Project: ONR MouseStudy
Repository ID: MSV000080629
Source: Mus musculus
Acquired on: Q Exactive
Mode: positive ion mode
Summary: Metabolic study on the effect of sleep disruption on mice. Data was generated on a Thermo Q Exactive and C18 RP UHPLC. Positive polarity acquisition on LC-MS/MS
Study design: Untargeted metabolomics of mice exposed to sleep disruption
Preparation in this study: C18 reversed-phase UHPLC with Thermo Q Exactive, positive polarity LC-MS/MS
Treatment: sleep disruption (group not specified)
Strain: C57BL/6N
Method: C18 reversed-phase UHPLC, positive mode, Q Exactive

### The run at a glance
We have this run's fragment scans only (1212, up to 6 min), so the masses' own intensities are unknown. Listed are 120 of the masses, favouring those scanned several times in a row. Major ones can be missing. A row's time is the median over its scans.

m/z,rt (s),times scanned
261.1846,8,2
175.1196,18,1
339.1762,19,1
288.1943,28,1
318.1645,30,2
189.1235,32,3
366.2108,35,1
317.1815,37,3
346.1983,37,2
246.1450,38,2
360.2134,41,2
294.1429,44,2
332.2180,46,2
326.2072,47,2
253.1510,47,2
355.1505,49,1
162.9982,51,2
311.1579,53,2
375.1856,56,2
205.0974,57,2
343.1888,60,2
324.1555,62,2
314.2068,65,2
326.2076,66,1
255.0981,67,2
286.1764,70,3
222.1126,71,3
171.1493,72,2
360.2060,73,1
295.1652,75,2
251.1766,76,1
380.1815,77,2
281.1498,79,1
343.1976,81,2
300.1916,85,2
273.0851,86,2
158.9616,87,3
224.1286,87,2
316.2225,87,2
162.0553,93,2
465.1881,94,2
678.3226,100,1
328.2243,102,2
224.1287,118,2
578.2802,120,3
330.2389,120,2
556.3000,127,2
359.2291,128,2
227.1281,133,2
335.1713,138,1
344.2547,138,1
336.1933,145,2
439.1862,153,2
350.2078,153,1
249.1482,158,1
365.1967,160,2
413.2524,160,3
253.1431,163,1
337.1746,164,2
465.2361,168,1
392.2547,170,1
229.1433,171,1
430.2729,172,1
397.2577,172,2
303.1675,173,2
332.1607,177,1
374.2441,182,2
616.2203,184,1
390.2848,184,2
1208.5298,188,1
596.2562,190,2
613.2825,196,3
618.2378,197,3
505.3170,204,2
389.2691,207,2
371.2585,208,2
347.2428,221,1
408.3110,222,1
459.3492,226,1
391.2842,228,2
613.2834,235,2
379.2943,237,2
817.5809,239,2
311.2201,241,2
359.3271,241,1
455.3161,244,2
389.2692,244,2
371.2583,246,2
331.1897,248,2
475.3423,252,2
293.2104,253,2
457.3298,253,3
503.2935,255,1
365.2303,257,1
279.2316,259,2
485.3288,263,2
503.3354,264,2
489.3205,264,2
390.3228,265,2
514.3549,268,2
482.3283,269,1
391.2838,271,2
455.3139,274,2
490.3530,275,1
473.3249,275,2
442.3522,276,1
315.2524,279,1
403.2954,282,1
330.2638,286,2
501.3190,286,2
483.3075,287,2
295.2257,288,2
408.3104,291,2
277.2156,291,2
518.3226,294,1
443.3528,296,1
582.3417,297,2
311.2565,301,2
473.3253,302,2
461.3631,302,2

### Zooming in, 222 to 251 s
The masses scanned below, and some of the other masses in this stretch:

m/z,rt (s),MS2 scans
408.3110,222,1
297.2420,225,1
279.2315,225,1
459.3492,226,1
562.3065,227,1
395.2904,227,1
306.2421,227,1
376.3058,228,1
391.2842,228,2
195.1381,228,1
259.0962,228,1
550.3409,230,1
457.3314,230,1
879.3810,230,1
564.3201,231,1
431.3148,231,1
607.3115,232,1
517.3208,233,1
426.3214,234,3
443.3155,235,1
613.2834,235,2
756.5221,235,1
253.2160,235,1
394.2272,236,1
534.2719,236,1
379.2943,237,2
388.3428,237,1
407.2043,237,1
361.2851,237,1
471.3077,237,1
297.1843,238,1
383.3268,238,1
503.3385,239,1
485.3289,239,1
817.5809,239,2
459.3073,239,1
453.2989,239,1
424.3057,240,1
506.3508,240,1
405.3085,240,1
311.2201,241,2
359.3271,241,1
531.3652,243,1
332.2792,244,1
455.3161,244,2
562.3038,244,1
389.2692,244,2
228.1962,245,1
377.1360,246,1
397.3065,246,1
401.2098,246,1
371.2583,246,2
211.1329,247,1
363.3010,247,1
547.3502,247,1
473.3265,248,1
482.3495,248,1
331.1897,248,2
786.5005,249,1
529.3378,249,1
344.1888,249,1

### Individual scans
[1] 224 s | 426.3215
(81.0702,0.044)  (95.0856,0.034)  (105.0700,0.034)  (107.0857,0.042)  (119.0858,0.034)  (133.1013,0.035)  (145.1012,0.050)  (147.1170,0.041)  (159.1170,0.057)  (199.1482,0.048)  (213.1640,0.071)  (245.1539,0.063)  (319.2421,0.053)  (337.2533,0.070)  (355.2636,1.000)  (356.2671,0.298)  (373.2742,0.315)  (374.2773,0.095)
C24H40O5, seen as [M+NH4]+. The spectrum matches cholic acid, CC(CCC(=O)O)C1CCC2C3C(O)CC4CC(O)CCC4(C)C3CC(O)C12C (MSI level 2).
Assigned peaks:
- 373.2742 C24H37O3+ loss of 2 H2O + NH3
- 355.2636 C24H35O2+
- 337.2533 C24H33O+
- 213.1640 C16H21+
- 199.1482 C15H19+
- 159.1170 C12H15+
- 147.1170 C11H15+
- 145.1012 C11H13+
- 133.1013 C10H13+
- 119.0858 C9H11+
- 107.0857 C8H11+
- 105.0700 C8H9+
- 95.0856 C7H11+
- 81.0702 C6H9+

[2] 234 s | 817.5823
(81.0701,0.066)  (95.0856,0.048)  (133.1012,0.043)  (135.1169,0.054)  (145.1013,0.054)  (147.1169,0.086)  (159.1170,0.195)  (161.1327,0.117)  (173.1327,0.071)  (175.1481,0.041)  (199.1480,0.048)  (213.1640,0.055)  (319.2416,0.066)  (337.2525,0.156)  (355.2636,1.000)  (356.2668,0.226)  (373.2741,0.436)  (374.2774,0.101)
Elutes with scan 1, and together they fit one molecule, C24H40O5, as [M+NH4]+ there and [2M+H]+ here. The ion is then C48H81O10+.
Assigned peaks:
- 373.2741 C24H37O3+
- 355.2636 C24H35O2+
- 337.2525 C24H33O+
- 319.2416 C24H31+
- 213.1640 C16H21+
- 199.1480 C15H19+
- 175.1481 C13H19+
- 173.1327 C13H17+
- 161.1327 C12H17+
- 159.1170 C12H15+
- 147.1169 C11H15+
- 145.1013 C11H13+
- 135.1169 C10H15+
- 133.1012 C10H13+
- 95.0856 C7H11+
- 81.0701 C6H9+

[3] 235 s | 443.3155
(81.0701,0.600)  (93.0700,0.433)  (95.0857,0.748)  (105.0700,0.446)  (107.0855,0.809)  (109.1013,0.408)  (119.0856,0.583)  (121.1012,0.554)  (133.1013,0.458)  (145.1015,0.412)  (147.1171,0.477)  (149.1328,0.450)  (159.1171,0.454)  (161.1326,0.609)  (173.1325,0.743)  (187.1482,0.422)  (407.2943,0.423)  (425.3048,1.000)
Ion formula C28H43O4+; adduct and structure open. (p = 1.00).
Assigned peaks:
- 425.3048 C28H41O3+ loss of H2O
- 407.2943 C28H39O2+ loss of 2 H2O
- 187.1482 C14H19+
- 173.1325 C13H17+
- 161.1326 C12H17+
- 159.1171 C12H15+
- 149.1328 C11H17+
- 147.1171 C11H15+
- 145.1015 C11H13+
- 133.1013 C10H13+
- 121.1012 C9H13+
- 119.0856 C9H11+
- 109.1013 C8H13+
- 107.0855 C8H11+
- 105.0700 C8H9+
- 95.0857 C7H11+
- 93.0700 C7H9+
- 81.0701 C6H9+

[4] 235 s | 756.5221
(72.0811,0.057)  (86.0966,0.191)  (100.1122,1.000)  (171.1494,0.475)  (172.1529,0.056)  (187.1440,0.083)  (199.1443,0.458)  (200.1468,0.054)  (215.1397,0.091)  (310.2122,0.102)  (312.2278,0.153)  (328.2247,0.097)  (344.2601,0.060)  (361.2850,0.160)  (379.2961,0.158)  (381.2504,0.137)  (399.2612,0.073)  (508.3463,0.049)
Likely formula C37H69N7O9 ([M+H]+, ion C37H70N7O9+). (p = 0.93).
Assigned peaks:
- 379.2961 C22H39N2O3+
- 361.2850 C22H37N2O2+
- 344.2601 C22H34NO2+
- 312.2278 C16H30N3O3+
- 310.2122 C16H28N3O3+
- 215.1397 C10H19N2O3+
- 199.1443 C10H19N2O2+
- 187.1440 C9H19N2O2+
- 171.1494 C9H19N2O+
- 100.1122 C6H14N+
- 86.0966 C5H12N+
- 72.0811 C4H10N+

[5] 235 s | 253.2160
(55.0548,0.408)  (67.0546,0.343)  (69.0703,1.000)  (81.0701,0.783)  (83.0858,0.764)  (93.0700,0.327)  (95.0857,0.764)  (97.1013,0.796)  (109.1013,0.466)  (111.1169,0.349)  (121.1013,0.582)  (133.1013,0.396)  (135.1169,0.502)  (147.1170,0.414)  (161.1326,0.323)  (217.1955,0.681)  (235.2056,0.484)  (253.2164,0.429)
Ion formula C16H29O2+; adduct and structure open. (p = 1.00).
Assigned peaks:
- 253.2164 precursor
- 235.2056 C16H27O+ loss of H2O
- 217.1955 C16H25+ loss of 2 H2O
- 135.1169 C10H15+
- 133.1013 C10H13+
- 121.1013 C9H13+
- 111.1169 C8H15+
- 109.1013 C8H13+
- 97.1013 C7H13+
- 95.0857 C7H11+
- 93.0700 C7H9+
- 83.0858 C6H11+
- 81.0701 C6H9+
- 69.0703 C5H9+
- 67.0546 C5H7+
- 55.0548 C4H7+

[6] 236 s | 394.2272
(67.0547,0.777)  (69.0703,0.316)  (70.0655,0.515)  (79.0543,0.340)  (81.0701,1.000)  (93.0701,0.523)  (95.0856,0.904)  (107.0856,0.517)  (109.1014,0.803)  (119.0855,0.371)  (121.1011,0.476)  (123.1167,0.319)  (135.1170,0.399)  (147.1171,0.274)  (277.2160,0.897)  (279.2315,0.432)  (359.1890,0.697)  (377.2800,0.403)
Ion formula C18H36NO6S+; adduct and structure open. (p = 0.97).
Assigned peaks:
- 359.1890 C18H31O5S+ loss of H2O + NH3
- 147.1171 C11H15+
- 135.1170 C10H15+
- 123.1167 C9H15+
- 121.1011 C9H13+
- 119.0855 C9H11+
- 109.1014 C8H13+
- 107.0856 C8H11+
- 95.0856 C7H11+
- 93.0701 C7H9+
- 81.0701 C6H9+
- 79.0543 C6H7+
- 69.0703 C5H9+
- 67.0547 C5H7+

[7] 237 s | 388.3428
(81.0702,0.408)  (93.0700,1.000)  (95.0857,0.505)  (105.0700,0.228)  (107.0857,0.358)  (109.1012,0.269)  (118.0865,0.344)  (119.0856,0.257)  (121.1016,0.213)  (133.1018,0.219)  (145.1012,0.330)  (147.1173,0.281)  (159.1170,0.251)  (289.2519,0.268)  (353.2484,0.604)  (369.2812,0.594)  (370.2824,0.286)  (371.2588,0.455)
Small ions: 159.1170 C12H15+, 147.1173 C11H15+, 145.1012 C11H13+, 133.1018 C10H13+, 121.1016 C9H13+, 119.0856 C9H11+, 118.0865 C5H12NO2+, 109.1012 C8H13+, 107.0857 C8H11+, 105.0700 C8H9+, 95.0857 C7H11+, 93.0700 C7H9+, 81.0702 C6H9+. Formula: undetermined. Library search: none.

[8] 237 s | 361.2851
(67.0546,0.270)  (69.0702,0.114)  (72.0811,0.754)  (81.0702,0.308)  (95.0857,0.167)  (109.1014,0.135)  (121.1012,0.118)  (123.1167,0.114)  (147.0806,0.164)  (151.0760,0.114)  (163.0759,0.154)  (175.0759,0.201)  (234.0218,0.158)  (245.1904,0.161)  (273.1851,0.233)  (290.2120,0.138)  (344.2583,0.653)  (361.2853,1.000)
Ion formula C22H37N2O2+; adduct and structure open. (p = 0.99).
Assigned peaks:
- 361.2853 precursor
- 344.2583 C22H34NO2+ loss of NH3
- 290.2120 C18H28NO2+ loss of C4H9N
- 273.1851 C18H25O2+ loss of C4H12N2
- 245.1904 C17H25O+
- 175.0759 C11H11O2+
- 163.0759 C10H11O2+
- 151.0760 C9H11O2+
- 147.0806 C10H11O+
- 123.1167 C9H15+
- 121.1012 C9H13+
- 109.1014 C8H13+
- 95.0857 C7H11+
- 81.0702 C6H9+
- 72.0811 C4H10N+
- 69.0702 C5H9+
- 67.0546 C5H7+

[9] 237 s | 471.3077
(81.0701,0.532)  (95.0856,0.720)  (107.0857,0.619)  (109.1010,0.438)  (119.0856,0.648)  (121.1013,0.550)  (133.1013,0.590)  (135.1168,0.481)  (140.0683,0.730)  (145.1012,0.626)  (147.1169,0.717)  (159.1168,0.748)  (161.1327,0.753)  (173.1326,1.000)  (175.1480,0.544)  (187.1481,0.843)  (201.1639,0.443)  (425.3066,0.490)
Level 3: related to the [M+H-H2O]+ ion of Arjungenin, CC1(C)CCC2(C(=O)O)CCC3(C)C(=CCC4C5(C)CC(O)C(O)C(C)(CO)C5CCC43C)C2C1O, with -CH4 (-16.0313 Da). Ion formula C29H43O5+. The link is tentative.
Assigned peaks:
- 425.3066 C28H41O3+ loss of CH2O2
- 201.1639 C15H21+
- 187.1481 C14H19+
- 175.1480 C13H19+
- 173.1326 C13H17+
- 161.1327 C12H17+
- 159.1168 C12H15+
- 147.1169 C11H15+
- 145.1012 C11H13+
- 135.1168 C10H15+
- 133.1013 C10H13+
- 121.1013 C9H13+
- 119.0856 C9H11+
- 109.1010 C8H13+
- 107.0857 C8H11+
- 95.0856 C7H11+

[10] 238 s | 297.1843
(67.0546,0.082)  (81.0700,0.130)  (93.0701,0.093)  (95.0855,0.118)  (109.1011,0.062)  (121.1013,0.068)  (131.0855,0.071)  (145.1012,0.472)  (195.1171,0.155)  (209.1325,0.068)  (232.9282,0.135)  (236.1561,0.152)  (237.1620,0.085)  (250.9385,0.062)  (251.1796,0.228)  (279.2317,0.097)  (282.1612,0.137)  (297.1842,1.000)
Ion formula C20H25O2+; adduct and structure open. (p = 1.00).
Assigned peaks:
- 297.1842 precursor
- 251.1796 C19H23+ loss of CH2O2
- 237.1620 C18H21+ loss of C2H4O2
- 209.1325 C16H17+ loss of C4H8O2
- 195.1171 C15H15+
- 145.1012 C11H13+
- 131.0855 C10H11+
- 121.1013 C9H13+
- 109.1011 C8H13+
- 95.0855 C7H11+
- 93.0701 C7H9+
- 81.0700 C6H9+
- 67.0546 C5H7+

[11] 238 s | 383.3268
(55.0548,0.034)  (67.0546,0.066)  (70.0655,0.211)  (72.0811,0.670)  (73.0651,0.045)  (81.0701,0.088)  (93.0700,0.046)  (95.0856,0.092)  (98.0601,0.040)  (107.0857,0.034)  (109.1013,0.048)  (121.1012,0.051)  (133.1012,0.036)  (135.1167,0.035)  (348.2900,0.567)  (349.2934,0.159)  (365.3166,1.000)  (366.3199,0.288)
Likely formula C22H42N2O3 ([M+H]+, ion C22H43N2O3+). (p = 0.97).
Assigned peaks:
- 365.3166 C22H41N2O2+ loss of H2O
- 348.2900 C22H38NO2+ loss of H2O + NH3
- 121.1012 C9H13+
- 109.1013 C8H13+
- 95.0856 C7H11+
- 93.0700 C7H9+
- 81.0701 C6H9+
- 73.0651 C4H9O+
- 72.0811 C4H10N+
- 70.0655 C4H8N+
- 67.0546 C5H7+

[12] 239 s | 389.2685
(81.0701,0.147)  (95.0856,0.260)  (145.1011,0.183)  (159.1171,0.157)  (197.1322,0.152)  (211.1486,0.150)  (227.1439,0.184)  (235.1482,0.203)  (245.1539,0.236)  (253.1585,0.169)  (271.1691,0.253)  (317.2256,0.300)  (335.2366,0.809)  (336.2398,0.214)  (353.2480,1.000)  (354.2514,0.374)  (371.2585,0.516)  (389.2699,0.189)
Ion formula C24H37O4+; adduct and structure open. (p = 1.00). Likely class: Steroids and steroid derivatives.
Assigned peaks:
- 389.2699 precursor
- 371.2585 C24H35O3+ loss of H2O
- 353.2480 C24H33O2+ loss of 2 H2O
- 335.2366 C24H31O+ loss of 3 H2O
- 317.2256 C24H29+
- 271.1691 C18H23O2+
- 245.1539 C16H21O2+
- 227.1439 C16H19O+
- 211.1486 C16H19+
- 197.1322 C15H17+
- 159.1171 C12H15+
- 145.1011 C11H13+
- 95.0856 C7H11+
- 81.0701 C6H9+

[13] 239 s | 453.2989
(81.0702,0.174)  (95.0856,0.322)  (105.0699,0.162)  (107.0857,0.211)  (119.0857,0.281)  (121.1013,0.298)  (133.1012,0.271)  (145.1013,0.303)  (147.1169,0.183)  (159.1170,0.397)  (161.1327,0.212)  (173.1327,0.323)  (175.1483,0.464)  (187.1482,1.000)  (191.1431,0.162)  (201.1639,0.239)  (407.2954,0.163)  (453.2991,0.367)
Ion formula C29H41O4+; adduct and structure open. (p = 1.00).
Assigned peaks:
- 453.2991 precursor
- 407.2954 C28H39O2+ loss of CH2O2
- 201.1639 C15H21+
- 191.1431 C13H19O+
- 187.1482 C14H19+
- 175.1483 C13H19+
- 173.1327 C13H17+
- 161.1327 C12H17+
- 159.1170 C12H15+
- 147.1169 C11H15+
- 145.1013 C11H13+
- 133.1012 C10H13+
- 121.1013 C9H13+
- 119.0857 C9H11+
- 107.0857 C8H11+
- 105.0699 C8H9+
- 95.0856 C7H11+
- 81.0702 C6H9+

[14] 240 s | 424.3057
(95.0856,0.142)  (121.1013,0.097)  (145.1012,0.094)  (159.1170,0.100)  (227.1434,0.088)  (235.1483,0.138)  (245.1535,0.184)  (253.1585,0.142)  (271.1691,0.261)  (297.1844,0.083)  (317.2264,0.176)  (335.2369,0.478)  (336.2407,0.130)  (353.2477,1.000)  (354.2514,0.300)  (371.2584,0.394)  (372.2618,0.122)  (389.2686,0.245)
Tentatively 7-Ketodeoxycholic acid, CC(CCC(=O)O)C1CCC2C3C(=O)CC4CC(O)CCC4(C)C3CC(O)C12C (C24H38O5, [M+NH4]+). (p = 0.66).
Structure candidates for C24H38O5 [M+NH4]+, most likely first:
- 7-Ketodeoxycholic acid, CC(CCC(=O)O)C1CCC2C3C(=O)CC4CC(O)CCC4(C)C3CC(O)C12C (0.66)
- not listed (0.34)
Assigned peaks:
- 389.2686 C24H37O4+ loss of H2O + NH3
- 371.2584 C24H35O3+ loss of 2 H2O + NH3
- 353.2477 C24H33O2+
- 335.2369 C24H31O+
- 227.1434 C16H19O+
- 159.1170 C12H15+
- 145.1012 C11H13+
- 121.1013 C9H13+
- 95.0856 C7H11+

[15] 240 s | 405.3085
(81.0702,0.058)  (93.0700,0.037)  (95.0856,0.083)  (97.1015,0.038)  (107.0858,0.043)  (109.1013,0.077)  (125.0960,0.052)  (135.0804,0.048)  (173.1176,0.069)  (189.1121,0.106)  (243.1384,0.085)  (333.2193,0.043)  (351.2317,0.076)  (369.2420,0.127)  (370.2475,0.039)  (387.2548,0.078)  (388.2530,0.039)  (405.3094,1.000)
Elutes with scan 11, and the two masses fit one molecule, C22H42N2O3, as [M+H]+ there and [M+Na]+ here. The ion is then C22H42N2NaO3+.
Assigned peaks:
- 405.3094 precursor
- 173.1176 C9H17O3+
- 135.0804 C9H11O+
- 125.0960 C8H13O+
- 109.1013 C8H13+
- 107.0858 C8H11+
- 97.1015 C7H13+
- 95.0856 C7H11+
- 93.0700 C7H9+
- 81.0702 C6H9+

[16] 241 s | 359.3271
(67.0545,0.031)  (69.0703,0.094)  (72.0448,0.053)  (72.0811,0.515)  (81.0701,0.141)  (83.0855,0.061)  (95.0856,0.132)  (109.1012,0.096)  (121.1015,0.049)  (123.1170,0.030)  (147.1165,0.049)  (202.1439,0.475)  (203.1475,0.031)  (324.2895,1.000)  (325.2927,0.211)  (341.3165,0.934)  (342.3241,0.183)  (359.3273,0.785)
Likely formula C20H42N2O3 ([M+H]+, ion C20H43N2O3+). (p = 0.98).
Structure candidates for C20H42N2O3 [M+H]+, most likely first:
- NCCCCNC(=O)CCCCCCCCC(O)CCCCCCO (in silico) (0.09)
- NCCCCNC(=O)CCCCCCCC(O)CCCCCCCO (in silico) (0.07)
- not listed (0.84)
Assigned peaks:
- 359.3273 precursor
- 341.3165 C20H41N2O2+ loss of H2O
- 324.2895 C20H38NO2+ loss of H2O + NH3
- 202.1439 C10H20NO3+
- 147.1165 C11H15+
- 121.1015 C9H13+
- 109.1012 C8H13+
- 95.0856 C7H11+
- 83.0855 C6H11+
- 81.0701 C6H9+
- 72.0811 C4H10N+
- 72.0448 C3H6NO+
- 69.0703 C5H9+

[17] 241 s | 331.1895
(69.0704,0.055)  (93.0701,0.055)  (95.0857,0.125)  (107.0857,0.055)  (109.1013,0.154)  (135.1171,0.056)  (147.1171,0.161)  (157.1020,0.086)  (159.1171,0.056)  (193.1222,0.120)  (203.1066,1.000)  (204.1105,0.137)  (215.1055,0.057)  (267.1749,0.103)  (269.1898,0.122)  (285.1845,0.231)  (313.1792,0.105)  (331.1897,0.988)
Likely formula C20H26O4 ([M+H]+, ion C20H27O4+). (p = 0.70).
Structure candidates for C20H26O4 [M+H]+, most likely first:
- CC(C(=O)O)c1ccc2c(c1)CCC1C(C)(C(=O)O)CCCC21C (0.23)
- 15-Hydroxy-7-oxodehydroabietic acid, CC(C)(O)c1ccc2c(c1)C(=O)CC1C(C)(C(=O)O)CCCC21C (0.05)
- not listed (0.72)
Assigned peaks:
- 331.1897 precursor
- 313.1792 C20H25O3+ loss of H2O
- 285.1845 C19H25O2+ loss of CH2O2
- 269.1898 C19H25O+ loss of CH2O3
- 267.1749 C19H23O+ loss of CH2O2 + H2O
- 215.1055 C14H15O2+
- 203.1066 C13H15O2+
- 193.1222 C12H17O2+
- 159.1171 C12H15+
- 157.1020 C12H13+
- 147.1171 C11H15+
- 135.1171 C10H15+
- 109.1013 C8H13+
- 107.0857 C8H11+
- 95.0857 C7H11+
- 93.0701 C7H9+
- 69.0704 C5H9+

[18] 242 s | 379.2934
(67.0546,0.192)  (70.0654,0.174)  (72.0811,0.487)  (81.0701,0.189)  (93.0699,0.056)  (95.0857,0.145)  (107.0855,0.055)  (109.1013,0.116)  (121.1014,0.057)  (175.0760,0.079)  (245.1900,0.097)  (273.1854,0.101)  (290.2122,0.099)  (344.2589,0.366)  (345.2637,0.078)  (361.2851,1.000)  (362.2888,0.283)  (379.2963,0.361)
Best ion formula, uncertain: C22H39N2O3+. (p = 0.79).
Assigned peaks:
- 379.2963 precursor
- 361.2851 C22H37N2O2+ loss of H2O
- 344.2589 C22H34NO2+ loss of H2O + NH3
- 290.2122 C18H28NO2+ loss of C4H11NO
- 245.1900 C17H25O+
- 175.0760 C11H11O2+
- 121.1014 C9H13+
- 109.1013 C8H13+
- 107.0855 C8H11+
- 95.0857 C7H11+
- 93.0699 C7H9+
- 81.0701 C6H9+
- 72.0811 C4H10N+
- 70.0654 C4H8N+
- 67.0546 C5H7+

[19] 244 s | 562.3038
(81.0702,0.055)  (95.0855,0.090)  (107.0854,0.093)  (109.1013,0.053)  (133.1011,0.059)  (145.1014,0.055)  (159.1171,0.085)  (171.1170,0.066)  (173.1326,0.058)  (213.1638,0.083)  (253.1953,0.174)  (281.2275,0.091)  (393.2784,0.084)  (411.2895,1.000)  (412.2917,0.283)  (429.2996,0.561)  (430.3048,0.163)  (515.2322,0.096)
Likely formula C27H44O9S ([M+NH4]+, ion C27H48NO9S+). (p = 0.98).
Assigned peaks:
- 411.2895 C24H43O3S+
- 281.2275 C21H29+
- 253.1953 C19H25+
- 213.1638 C16H21+
- 173.1326 C13H17+
- 171.1170 C13H15+
- 159.1171 C12H15+
- 145.1014 C11H13+
- 133.1011 C10H13+
- 109.1013 C8H13+
- 107.0854 C8H11+
- 95.0855 C7H11+
- 81.0702 C6H9+

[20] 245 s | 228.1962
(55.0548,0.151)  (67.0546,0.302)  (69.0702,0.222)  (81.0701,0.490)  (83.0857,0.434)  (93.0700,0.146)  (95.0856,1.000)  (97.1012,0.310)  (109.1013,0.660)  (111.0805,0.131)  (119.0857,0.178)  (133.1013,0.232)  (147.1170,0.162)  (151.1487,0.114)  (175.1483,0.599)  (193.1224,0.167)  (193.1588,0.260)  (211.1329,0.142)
Ion formula C13H26NO2+; adduct and structure open. (p = 1.00).
Assigned peaks:
- 193.1588 C13H21O+ loss of H2O + NH3
- 175.1483 C13H19+ loss of 2 H2O + NH3
- 151.1487 C11H19+ loss of C2H7NO2
- 147.1170 C11H15+
- 133.1013 C10H13+
- 119.0857 C9H11+
- 111.0805 C7H11O+
- 109.1013 C8H13+
- 97.1012 C7H13+
- 95.0856 C7H11+
- 93.0700 C7H9+
- 83.0857 C6H11+
- 81.0701 C6H9+
- 69.0702 C5H9+
- 67.0546 C5H7+
- 55.0548 C4H7+

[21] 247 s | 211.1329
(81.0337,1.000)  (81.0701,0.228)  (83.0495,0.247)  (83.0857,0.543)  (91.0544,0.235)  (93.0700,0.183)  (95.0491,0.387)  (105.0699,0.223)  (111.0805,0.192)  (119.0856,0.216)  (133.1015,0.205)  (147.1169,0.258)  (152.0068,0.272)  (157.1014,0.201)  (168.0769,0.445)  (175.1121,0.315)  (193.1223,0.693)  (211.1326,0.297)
Ion formula C12H19O3+; adduct and structure open. (p = 1.00).
Assigned peaks:
- 211.1326 precursor
- 193.1223 C12H17O2+ loss of H2O
- 175.1121 C12H15O+ loss of 2 H2O
- 157.1014 C12H13+ loss of 3 H2O
- 147.1169 C11H15+ loss of CH2O2 + H2O
- 133.1015 C10H13+ loss of C2H6O3
- 119.0856 C9H11+ loss of C3H8O3
- 111.0805 C7H11O+
- 105.0699 C8H9+
- 95.0491 C6H7O+
- 93.0700 C7H9+
- 91.0544 C7H7+
- 83.0857 C6H11+
- 83.0495 C5H7O+
- 81.0701 C6H9+
- 81.0337 C5H5O+

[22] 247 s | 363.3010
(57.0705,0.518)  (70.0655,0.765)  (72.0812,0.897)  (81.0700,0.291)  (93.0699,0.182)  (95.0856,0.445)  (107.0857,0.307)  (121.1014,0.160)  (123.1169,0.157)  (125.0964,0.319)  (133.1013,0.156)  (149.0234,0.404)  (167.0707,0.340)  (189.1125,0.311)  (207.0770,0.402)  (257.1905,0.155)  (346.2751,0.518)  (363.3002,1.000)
Best ion formula, uncertain: C22H39N2O2+. (p = 0.74).
Assigned peaks:
- 363.3002 precursor
- 346.2751 C22H36NO2+ loss of NH3
- 133.1013 C10H13+
- 125.0964 C8H13O+
- 123.1169 C9H15+
- 121.1014 C9H13+
- 107.0857 C8H11+
- 95.0856 C7H11+
- 93.0699 C7H9+
- 81.0700 C6H9+
- 72.0812 C4H10N+
- 70.0655 C4H8N+
- 57.0705 C4H9+

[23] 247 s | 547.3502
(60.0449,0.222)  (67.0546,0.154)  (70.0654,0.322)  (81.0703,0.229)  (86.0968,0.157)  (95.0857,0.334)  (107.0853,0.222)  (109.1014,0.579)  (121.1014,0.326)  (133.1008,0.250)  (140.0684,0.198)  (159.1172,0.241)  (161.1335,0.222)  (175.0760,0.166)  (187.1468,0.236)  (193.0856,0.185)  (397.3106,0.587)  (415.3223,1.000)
Small ions: 161.1335 C12H17+, 159.1172 C12H15+, 121.1014 C9H13+, 109.1014 C8H13+, 107.0853 C8H11+, 95.0857 C7H11+, 86.0968 C5H12N+, 81.0703 C6H9+, 70.0654 C4H8N+, 67.0546 C5H7+, 60.0449 C2H6NO+. Commonly read as 86.0968 (leucine or isoleucine immonium), 70.0654 (proline immonium), though other structures fit. Tentative formulas, best first: C27H52N2O7P+ 0.09. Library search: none.

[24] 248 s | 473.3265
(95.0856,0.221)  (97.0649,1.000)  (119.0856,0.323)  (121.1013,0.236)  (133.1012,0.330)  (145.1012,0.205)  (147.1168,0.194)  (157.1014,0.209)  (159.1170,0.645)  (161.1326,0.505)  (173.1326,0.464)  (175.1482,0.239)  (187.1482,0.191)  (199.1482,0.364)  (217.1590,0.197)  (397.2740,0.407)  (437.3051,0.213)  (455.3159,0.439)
Ion formula C29H45O5+; adduct and structure open. (p = 1.00).
Assigned peaks:
- 455.3159 C29H43O4+ loss of H2O
- 437.3051 C29H41O3+ loss of 2 H2O
- 397.2740 C26H37O3+ loss of C3H8O2
- 217.1590 C15H21O+
- 199.1482 C15H19+
- 187.1482 C14H19+
- 175.1482 C13H19+
- 173.1326 C13H17+
- 161.1326 C12H17+
- 159.1170 C12H15+
- 157.1014 C12H13+
- 147.1168 C11H15+
- 145.1012 C11H13+
- 133.1012 C10H13+
- 121.1013 C9H13+
- 119.0856 C9H11+
- 97.0649 C6H9O+
- 95.0856 C7H11+

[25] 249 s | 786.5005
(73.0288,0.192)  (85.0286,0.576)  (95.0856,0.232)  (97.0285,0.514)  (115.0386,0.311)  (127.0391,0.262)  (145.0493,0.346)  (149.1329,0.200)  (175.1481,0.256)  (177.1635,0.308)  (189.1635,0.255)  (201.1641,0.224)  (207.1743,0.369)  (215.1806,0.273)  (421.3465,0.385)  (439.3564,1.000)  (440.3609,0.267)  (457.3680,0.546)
Likely formula C41H68O13 ([M+NH4]+, ion C41H72NO13+). (p = 0.98).
Assigned peaks:
- 457.3680 C30H49O3+
- 439.3564 C30H47O2+
- 421.3465 C30H45O+
- 215.1806 C16H23+
- 207.1743 C14H23O+
- 201.1641 C15H21+
- 189.1635 C14H21+
- 177.1635 C13H21+
- 175.1481 C13H19+
- 149.1329 C11H17+
- 145.0493 C6H9O4+
- 127.0391 C6H7O3+
- 115.0386 C5H7O3+
- 97.0285 C5H5O2+
- 95.0856 C7H11+
- 85.0286 C4H5O2+
- 73.0288 C3H5O2+

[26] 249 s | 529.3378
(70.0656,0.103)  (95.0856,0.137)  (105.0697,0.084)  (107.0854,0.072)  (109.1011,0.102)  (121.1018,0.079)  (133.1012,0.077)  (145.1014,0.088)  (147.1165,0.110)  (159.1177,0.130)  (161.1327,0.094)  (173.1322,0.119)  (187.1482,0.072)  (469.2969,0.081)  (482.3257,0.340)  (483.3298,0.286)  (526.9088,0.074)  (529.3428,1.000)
Small ions: 161.1327 C12H17+, 159.1177 C12H15+, 147.1165 C11H15+, 145.1014 C11H13+, 133.1012 C10H13+, 121.1018 C9H13+, 109.1011 C8H13+, 107.0854 C8H11+, 105.0697 C8H9+, 95.0856 C7H11+, 70.0656 C4H8N+. Commonly read as 70.0656 (proline immonium), though other structures fit. Tentative formulas, best first: C29H45N4O5+ 0.10. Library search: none.

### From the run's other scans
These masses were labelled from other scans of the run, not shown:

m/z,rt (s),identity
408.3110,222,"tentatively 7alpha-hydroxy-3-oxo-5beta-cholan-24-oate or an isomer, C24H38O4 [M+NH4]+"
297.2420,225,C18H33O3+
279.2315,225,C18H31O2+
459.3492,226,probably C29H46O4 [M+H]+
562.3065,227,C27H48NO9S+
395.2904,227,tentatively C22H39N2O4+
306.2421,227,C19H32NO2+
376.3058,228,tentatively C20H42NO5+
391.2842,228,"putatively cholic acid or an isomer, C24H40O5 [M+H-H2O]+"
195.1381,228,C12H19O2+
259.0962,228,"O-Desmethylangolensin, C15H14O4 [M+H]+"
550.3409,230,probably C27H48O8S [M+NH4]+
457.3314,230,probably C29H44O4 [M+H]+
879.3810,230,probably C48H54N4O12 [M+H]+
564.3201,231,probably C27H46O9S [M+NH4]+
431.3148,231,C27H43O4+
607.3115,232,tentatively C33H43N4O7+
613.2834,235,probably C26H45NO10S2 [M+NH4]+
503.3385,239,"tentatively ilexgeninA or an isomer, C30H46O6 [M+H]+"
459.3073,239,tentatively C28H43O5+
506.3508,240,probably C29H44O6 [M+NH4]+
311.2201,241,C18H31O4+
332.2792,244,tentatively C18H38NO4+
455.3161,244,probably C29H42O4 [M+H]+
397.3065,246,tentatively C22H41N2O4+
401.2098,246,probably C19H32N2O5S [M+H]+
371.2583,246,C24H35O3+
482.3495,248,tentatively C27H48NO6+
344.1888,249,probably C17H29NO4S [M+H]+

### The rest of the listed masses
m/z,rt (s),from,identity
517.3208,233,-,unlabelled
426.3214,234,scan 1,"putatively cholic acid, C24H40O5 [M+NH4]+"
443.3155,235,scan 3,C28H43O4+
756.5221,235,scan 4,probably C37H69N7O9 [M+H]+
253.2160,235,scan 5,C16H29O2+
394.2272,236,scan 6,C18H36NO6S+
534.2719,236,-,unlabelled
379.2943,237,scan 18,tentatively C22H39N2O3+
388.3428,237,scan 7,unlabelled
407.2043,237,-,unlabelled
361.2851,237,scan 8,C22H37N2O2+
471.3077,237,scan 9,C29H43O5+
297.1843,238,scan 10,C20H25O2+
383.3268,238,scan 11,probably C22H42N2O3 [M+H]+
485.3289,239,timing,probably [M+H-H2O]+ of the molecule that gives 503.3385 (tentatively ilexgeninA or an isomer)
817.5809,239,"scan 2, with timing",probably [2M+H]+ of the molecule that gives 426.3214 (putatively cholic acid)
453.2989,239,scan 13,C29H41O4+
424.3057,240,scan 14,"tentatively 7-Ketodeoxycholic acid, C24H38O5 [M+NH4]+"
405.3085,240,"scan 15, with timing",probably [M+Na]+ of the molecule that gives 383.3268 (C22H42N2O3)
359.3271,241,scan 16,probably C20H42N2O3 [M+H]+
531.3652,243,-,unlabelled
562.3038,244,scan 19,probably C27H44O9S [M+NH4]+
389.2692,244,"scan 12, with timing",probably [M+H-H2O]+ of the molecule that gives 424.3057 (tentatively 7-Ketodeoxycholic acid)
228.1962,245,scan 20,C13H26NO2+
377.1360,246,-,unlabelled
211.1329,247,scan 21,C12H19O3+
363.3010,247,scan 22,tentatively C22H39N2O2+
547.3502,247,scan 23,unlabelled
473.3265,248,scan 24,C29H45O5+
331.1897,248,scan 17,probably C20H26O4 [M+H]+
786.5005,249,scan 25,probably C41H68O13 [M+NH4]+
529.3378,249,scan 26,unlabelled

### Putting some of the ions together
- At 234 s, 2 masses probably come from one molecule, putatively cholic acid (C24H40O5): 426.3214 [M+NH4]+ and 817.5809 [2M+H]+.
- At 238 s, 2 masses probably come from one molecule, C22H42N2O3: 383.3268 [M+H]+ and 405.3085 [M+Na]+.
- At 239 s, 2 masses probably come from one molecule, tentatively ilexgeninA or an isomer (C30H46O6): 503.3385 [M+H]+ and 485.3289 [M+H-H2O]+.
- At 240 s, 2 masses probably come from one molecule, tentatively 7-Ketodeoxycholic acid (C24H38O5): 424.3057 [M+NH4]+ and 389.2692 [M+H-H2O]+.